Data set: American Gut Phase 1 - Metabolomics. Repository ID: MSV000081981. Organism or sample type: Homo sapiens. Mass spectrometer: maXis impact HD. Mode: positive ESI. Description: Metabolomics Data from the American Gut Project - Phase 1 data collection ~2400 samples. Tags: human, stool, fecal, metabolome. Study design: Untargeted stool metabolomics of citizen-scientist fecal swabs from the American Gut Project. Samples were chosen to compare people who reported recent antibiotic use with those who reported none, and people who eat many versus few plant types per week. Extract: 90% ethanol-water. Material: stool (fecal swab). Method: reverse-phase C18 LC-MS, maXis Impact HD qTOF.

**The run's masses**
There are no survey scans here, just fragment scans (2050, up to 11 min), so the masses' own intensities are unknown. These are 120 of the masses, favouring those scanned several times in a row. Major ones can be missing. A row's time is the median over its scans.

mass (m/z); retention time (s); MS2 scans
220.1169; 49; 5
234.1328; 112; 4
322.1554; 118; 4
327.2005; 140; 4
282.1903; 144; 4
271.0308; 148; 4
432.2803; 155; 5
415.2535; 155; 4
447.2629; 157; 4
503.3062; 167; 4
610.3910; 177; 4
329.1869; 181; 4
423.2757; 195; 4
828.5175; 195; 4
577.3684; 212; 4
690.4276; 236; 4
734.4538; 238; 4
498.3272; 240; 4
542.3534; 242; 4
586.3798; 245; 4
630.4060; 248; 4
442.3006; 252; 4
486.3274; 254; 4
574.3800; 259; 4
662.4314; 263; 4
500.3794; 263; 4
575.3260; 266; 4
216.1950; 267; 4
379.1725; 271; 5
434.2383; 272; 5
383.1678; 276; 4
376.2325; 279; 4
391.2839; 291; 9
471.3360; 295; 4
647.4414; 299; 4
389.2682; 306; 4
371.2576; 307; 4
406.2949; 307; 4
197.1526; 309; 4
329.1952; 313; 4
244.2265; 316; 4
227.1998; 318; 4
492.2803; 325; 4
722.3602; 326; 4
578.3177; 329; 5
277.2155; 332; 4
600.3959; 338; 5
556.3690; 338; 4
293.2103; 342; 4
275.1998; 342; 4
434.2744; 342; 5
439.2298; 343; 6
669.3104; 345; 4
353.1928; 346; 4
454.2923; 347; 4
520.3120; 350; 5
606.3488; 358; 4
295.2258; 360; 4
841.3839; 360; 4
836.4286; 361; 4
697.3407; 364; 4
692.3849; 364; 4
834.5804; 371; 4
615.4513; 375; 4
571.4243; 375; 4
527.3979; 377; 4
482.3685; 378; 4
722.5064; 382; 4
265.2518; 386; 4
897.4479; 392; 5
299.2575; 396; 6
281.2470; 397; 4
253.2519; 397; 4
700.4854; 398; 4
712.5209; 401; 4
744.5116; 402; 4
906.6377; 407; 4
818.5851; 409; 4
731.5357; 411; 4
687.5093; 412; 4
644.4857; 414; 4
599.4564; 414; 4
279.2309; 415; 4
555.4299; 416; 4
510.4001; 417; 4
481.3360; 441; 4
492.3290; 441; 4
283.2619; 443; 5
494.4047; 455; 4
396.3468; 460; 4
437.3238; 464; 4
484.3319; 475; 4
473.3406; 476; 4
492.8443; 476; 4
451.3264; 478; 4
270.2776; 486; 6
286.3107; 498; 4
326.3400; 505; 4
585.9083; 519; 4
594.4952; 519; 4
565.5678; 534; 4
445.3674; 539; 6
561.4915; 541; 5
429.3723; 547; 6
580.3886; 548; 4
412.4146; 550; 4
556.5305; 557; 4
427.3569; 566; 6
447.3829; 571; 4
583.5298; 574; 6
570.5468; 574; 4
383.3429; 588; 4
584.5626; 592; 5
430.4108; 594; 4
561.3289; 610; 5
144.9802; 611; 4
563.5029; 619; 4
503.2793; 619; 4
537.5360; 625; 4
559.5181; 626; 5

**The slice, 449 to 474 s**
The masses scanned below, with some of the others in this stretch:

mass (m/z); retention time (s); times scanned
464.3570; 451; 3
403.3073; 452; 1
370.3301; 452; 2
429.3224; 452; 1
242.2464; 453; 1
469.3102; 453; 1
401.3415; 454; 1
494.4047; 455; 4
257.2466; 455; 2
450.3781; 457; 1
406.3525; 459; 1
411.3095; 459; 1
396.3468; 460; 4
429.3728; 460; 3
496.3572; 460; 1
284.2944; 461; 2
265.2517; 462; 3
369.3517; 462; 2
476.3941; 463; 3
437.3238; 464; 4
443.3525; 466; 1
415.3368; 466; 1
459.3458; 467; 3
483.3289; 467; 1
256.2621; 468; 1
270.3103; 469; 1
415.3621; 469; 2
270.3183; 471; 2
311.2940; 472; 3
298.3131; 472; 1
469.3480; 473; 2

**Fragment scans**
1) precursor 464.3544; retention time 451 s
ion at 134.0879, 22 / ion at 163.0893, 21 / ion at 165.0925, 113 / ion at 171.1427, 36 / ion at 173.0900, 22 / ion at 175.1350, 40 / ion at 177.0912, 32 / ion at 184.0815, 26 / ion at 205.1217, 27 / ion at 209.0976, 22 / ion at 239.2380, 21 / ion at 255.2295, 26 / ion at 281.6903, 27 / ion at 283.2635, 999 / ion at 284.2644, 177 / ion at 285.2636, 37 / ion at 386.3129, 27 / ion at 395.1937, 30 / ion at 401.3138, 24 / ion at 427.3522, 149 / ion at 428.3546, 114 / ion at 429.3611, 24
Best ion formula, uncertain: C24H50NO7+. This scan alone may not settle the call.

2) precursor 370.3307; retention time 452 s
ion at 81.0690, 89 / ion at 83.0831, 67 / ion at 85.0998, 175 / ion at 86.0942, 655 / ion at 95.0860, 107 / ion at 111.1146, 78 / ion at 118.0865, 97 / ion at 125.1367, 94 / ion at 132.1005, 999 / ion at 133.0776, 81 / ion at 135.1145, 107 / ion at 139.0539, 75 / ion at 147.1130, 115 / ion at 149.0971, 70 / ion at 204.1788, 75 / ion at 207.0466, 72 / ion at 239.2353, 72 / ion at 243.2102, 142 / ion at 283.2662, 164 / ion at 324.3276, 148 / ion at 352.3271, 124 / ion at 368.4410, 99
The ion is C22H44NO3+. This scan alone may not settle the call.

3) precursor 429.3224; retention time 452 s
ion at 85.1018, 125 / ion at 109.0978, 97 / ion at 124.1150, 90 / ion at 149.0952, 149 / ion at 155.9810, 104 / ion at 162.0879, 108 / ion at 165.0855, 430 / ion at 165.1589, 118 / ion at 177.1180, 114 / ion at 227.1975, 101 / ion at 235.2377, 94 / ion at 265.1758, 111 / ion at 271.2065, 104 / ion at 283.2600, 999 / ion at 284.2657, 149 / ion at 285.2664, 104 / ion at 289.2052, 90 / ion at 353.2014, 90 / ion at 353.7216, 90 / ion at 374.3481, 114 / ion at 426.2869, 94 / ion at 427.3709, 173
No formula scored well. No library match.

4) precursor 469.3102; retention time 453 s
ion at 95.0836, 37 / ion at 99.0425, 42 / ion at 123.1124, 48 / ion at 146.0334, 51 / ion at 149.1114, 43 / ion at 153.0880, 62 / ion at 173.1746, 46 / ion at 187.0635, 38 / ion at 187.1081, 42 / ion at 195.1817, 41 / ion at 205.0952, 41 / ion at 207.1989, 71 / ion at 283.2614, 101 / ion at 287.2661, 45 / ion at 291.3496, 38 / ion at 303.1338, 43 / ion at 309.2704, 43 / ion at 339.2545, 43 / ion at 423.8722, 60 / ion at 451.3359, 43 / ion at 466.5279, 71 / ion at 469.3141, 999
By mass alone: 173.1746 C8H21N4+. No formula scored well. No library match.

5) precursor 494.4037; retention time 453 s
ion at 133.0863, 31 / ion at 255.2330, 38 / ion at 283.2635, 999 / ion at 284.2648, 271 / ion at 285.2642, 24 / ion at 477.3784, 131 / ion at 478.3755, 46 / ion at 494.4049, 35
The ion is C26H56NO7+. Much of the strong signal is not assigned to this ion.

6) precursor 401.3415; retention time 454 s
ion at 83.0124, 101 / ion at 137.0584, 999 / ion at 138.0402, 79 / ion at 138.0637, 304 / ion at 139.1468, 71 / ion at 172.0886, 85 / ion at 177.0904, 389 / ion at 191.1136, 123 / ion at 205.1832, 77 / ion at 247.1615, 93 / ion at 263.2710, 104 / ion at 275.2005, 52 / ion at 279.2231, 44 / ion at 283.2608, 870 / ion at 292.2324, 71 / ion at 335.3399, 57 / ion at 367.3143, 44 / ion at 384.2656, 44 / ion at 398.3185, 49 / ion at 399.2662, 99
Best ion formula, uncertain: C27H45O2+. This scan alone may not settle the call.
Ranked candidates for C27H44O2 [M+H]+:
2,8-dimethyl-2-(4,8,12-trimethyltridecyl)chromen-6-ol, Cc1cc(O)cc2c1OC(C)(CCCC(C)CCCC(C)CCCC(C)C)C=C2 15%
CC(=CCCC(C)CCCC1(C)CCc2cc(O)cc(C)c2O1)CCCC(C)C 10%
CC(=CCCC1(C)CCc2cc(O)cc(C)c2O1)CCCC(C)CCCC(C)C 10%
CC(C)=CCCC(C)CCCC(C)CCCC1(C)CCc2cc(O)cc(C)c2O1 6%
Cc1cc(O)cc2c1OC(C)(C=CCC(C)CCCC(C)CCCC(C)C)CC2 5%
something else 54%
Peak assignments:
m/z 283.2608 C18H35O2+
m/z 263.2710 C19H35+
m/z 177.0904 C11H13O2+
m/z 139.1468 C10H19+
m/z 137.0584 C8H9O2+
m/z 83.0124 C4H3O2+

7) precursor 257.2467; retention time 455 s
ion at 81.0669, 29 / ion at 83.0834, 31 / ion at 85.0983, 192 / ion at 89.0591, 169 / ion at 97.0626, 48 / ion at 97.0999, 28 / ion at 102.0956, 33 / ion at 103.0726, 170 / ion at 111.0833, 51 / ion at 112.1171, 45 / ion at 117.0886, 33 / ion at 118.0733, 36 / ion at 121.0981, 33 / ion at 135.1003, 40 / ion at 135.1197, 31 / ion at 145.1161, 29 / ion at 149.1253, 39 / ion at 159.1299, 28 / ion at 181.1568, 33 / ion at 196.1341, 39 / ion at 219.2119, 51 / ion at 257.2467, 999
The ion is C16H33O2+.

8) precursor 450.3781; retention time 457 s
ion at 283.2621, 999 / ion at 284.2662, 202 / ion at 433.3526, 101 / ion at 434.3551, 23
The ion is C24H52NO6+. Much of the strong signal is not assigned to this ion.

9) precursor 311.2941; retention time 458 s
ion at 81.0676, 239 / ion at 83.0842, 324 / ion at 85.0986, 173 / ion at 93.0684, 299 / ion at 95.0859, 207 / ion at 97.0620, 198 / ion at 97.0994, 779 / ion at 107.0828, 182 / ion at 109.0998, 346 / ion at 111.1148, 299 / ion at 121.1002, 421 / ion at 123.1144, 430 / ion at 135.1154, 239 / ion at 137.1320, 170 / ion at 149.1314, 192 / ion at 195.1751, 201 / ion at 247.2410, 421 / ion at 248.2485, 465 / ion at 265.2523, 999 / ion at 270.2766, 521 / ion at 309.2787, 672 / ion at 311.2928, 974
The ion is C20H39O2+.

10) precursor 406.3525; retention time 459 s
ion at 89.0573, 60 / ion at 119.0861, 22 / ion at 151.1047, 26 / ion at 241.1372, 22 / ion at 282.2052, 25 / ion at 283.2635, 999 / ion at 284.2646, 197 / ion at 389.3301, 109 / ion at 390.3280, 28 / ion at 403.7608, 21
The ion is C22H48NO5+. This scan alone may not settle the call. Much of the strong signal is not assigned to this ion.

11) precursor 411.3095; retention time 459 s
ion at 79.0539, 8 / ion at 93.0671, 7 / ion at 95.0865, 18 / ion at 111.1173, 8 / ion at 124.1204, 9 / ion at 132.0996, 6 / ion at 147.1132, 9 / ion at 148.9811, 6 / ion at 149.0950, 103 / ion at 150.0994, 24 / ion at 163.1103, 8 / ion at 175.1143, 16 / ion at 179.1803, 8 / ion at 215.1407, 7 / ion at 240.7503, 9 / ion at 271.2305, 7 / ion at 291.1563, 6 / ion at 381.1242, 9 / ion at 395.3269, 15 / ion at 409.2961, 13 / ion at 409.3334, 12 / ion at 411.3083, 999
Best ion formula, uncertain: C24H43O5+.
Peak assignments:
m/z 411.3083 C24H43O5+ (precursor)
m/z 215.1407 C15H19O+
m/z 163.1103 C11H15O+
m/z 149.0950 C10H13O+
m/z 79.0539 C6H7+

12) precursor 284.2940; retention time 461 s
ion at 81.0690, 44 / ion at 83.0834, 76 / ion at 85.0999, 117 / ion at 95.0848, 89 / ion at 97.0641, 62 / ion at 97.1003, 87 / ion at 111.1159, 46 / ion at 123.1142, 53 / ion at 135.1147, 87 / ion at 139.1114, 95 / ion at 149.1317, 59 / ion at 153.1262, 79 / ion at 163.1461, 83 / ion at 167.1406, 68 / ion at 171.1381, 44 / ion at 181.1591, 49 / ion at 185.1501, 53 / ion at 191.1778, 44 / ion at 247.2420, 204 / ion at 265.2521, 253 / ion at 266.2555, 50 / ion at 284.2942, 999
The ion is C18H38NO+.

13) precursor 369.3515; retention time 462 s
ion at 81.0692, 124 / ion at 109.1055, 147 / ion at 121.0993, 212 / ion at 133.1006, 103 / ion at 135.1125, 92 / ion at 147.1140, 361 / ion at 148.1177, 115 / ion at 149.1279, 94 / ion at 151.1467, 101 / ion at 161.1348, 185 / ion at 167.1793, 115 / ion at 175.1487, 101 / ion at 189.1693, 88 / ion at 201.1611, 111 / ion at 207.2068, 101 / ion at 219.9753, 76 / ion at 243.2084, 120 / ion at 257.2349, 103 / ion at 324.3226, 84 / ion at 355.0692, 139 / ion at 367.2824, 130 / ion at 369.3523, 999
By mass alone: 151.1467 C11H19+, 133.1006 C10H13+, 81.0692 C6H9+. No formula scored well. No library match.

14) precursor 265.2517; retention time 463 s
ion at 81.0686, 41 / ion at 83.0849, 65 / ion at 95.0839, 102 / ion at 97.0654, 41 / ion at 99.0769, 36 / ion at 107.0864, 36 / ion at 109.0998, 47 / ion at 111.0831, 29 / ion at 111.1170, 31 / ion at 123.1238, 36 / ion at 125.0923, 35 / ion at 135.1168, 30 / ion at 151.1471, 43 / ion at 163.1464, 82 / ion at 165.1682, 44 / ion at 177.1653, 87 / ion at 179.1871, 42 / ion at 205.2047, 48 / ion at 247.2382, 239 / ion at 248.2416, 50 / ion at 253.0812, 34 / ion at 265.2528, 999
By mass alone: 163.1464 C12H19+, 151.1471 C11H19+, 135.1168 C10H15+, 111.1170 C8H15+, 109.0998 C8H13+, 83.0849 C6H11+, 81.0686 C6H9+. No formula scored well. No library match.

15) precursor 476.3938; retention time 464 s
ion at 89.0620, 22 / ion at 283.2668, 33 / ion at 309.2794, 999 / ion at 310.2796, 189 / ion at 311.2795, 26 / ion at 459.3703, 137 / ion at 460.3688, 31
Best ion formula, uncertain: C26H54NO6+. This scan alone may not settle the call. Much of the strong signal is not assigned to this ion.

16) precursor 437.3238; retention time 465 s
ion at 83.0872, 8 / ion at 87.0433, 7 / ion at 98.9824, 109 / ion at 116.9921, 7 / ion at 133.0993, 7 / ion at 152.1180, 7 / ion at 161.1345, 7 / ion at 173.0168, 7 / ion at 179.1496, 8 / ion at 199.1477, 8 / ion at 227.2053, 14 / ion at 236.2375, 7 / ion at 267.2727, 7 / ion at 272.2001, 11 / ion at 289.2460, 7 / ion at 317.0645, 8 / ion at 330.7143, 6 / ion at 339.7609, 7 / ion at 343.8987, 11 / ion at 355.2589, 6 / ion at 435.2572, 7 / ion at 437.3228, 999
Best ion formula, uncertain: C24H46NaO5+. Another ion of the same compound would help confirm this.
Peak assignments:
m/z 437.3228 C24H46NaO5+ (precursor)
m/z 289.2460 C18H34NaO+
m/z 199.1477 C15H19+
m/z 133.0993 C10H13+
m/z 87.0433 C4H7O2+

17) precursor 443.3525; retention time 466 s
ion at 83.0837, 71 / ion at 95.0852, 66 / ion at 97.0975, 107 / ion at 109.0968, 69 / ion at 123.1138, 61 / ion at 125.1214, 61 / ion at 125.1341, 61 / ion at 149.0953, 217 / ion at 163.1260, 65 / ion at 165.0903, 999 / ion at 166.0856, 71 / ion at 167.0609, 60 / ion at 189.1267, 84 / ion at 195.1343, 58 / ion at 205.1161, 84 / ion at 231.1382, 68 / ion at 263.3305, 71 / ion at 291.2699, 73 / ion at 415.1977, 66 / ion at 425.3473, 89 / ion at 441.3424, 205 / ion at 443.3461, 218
Best ion formula, uncertain: C29H47O3+.
Peak assignments:
m/z 189.1267 C13H17O+
m/z 165.0903 C10H13O2+
m/z 149.0953 C10H13O+
m/z 95.0852 C7H11+
m/z 83.0837 C6H11+

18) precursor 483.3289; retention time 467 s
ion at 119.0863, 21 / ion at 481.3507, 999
Best ion formula, uncertain: C25H48NaO7+. Another ion of the same compound would help confirm this. Much of the strong signal is not assigned to this ion.

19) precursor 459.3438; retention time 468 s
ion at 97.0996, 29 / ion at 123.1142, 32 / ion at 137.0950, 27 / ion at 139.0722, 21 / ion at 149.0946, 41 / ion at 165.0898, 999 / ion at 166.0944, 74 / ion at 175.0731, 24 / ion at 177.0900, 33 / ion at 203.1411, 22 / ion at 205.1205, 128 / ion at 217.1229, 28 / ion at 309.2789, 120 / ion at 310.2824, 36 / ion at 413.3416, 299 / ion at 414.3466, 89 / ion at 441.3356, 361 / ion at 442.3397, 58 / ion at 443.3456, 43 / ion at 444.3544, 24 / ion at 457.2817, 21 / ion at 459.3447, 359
Ion C29H47O4+, likely [M+H]+ of C29H46O4; structure open. Class: Prenol lipids.
Peak assignments:
m/z 459.3447 C29H47O4+ (precursor)
m/z 441.3356 C29H45O3+ (loss of H2O)
m/z 205.1205 C13H17O2+
m/z 165.0898 C10H13O2+
m/z 149.0946 C10H13O+

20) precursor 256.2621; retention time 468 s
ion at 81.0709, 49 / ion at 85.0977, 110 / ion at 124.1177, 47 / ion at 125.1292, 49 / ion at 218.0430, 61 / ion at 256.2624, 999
Best ion formula, uncertain: C16H34NO+.

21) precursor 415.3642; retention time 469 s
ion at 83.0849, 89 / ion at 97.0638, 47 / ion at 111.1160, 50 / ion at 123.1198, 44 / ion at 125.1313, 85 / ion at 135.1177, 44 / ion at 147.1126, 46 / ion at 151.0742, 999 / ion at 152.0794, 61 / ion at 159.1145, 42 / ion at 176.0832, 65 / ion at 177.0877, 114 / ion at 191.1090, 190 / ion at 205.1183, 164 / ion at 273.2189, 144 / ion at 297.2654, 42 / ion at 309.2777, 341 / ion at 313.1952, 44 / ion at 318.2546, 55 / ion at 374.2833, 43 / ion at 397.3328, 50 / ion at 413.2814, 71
By mass alone: 125.1313 C9H17+, 83.0849 C6H11+. No formula scored well. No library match.

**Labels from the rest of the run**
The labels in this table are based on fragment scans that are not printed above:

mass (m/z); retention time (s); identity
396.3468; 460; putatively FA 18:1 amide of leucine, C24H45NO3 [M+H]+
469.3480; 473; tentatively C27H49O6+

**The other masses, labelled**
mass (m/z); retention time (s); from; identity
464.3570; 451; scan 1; tentatively C24H50NO7+
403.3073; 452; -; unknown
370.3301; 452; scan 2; probably C22H44NO3+
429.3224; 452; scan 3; unknown
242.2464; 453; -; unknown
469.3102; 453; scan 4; unknown
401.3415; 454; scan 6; tentatively C27H45O2+
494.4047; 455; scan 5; probably C26H56NO7+ (the spectrum may be mixed)
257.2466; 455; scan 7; probably C16H33O2+
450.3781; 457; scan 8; probably C24H52NO6+ (the spectrum may be mixed)
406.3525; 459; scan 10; probably C22H48NO5+ (the spectrum may be mixed)
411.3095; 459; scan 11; tentatively C24H43O5+
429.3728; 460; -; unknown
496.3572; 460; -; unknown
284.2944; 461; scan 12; probably C18H38NO+
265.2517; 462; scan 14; unknown
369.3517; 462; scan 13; unknown
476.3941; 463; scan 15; tentatively C26H54NO6+ (the spectrum may be mixed)
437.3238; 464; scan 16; tentatively C24H46NaO5+
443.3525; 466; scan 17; tentatively C29H47O3+
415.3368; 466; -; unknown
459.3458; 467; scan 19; probably C29H46O4 [M+H]+
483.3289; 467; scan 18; tentatively C25H48NaO7+ (the spectrum may be mixed)
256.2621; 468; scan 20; tentatively C16H34NO+
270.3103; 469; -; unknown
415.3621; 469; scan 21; unknown
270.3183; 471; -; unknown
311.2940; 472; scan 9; probably C20H39O2+
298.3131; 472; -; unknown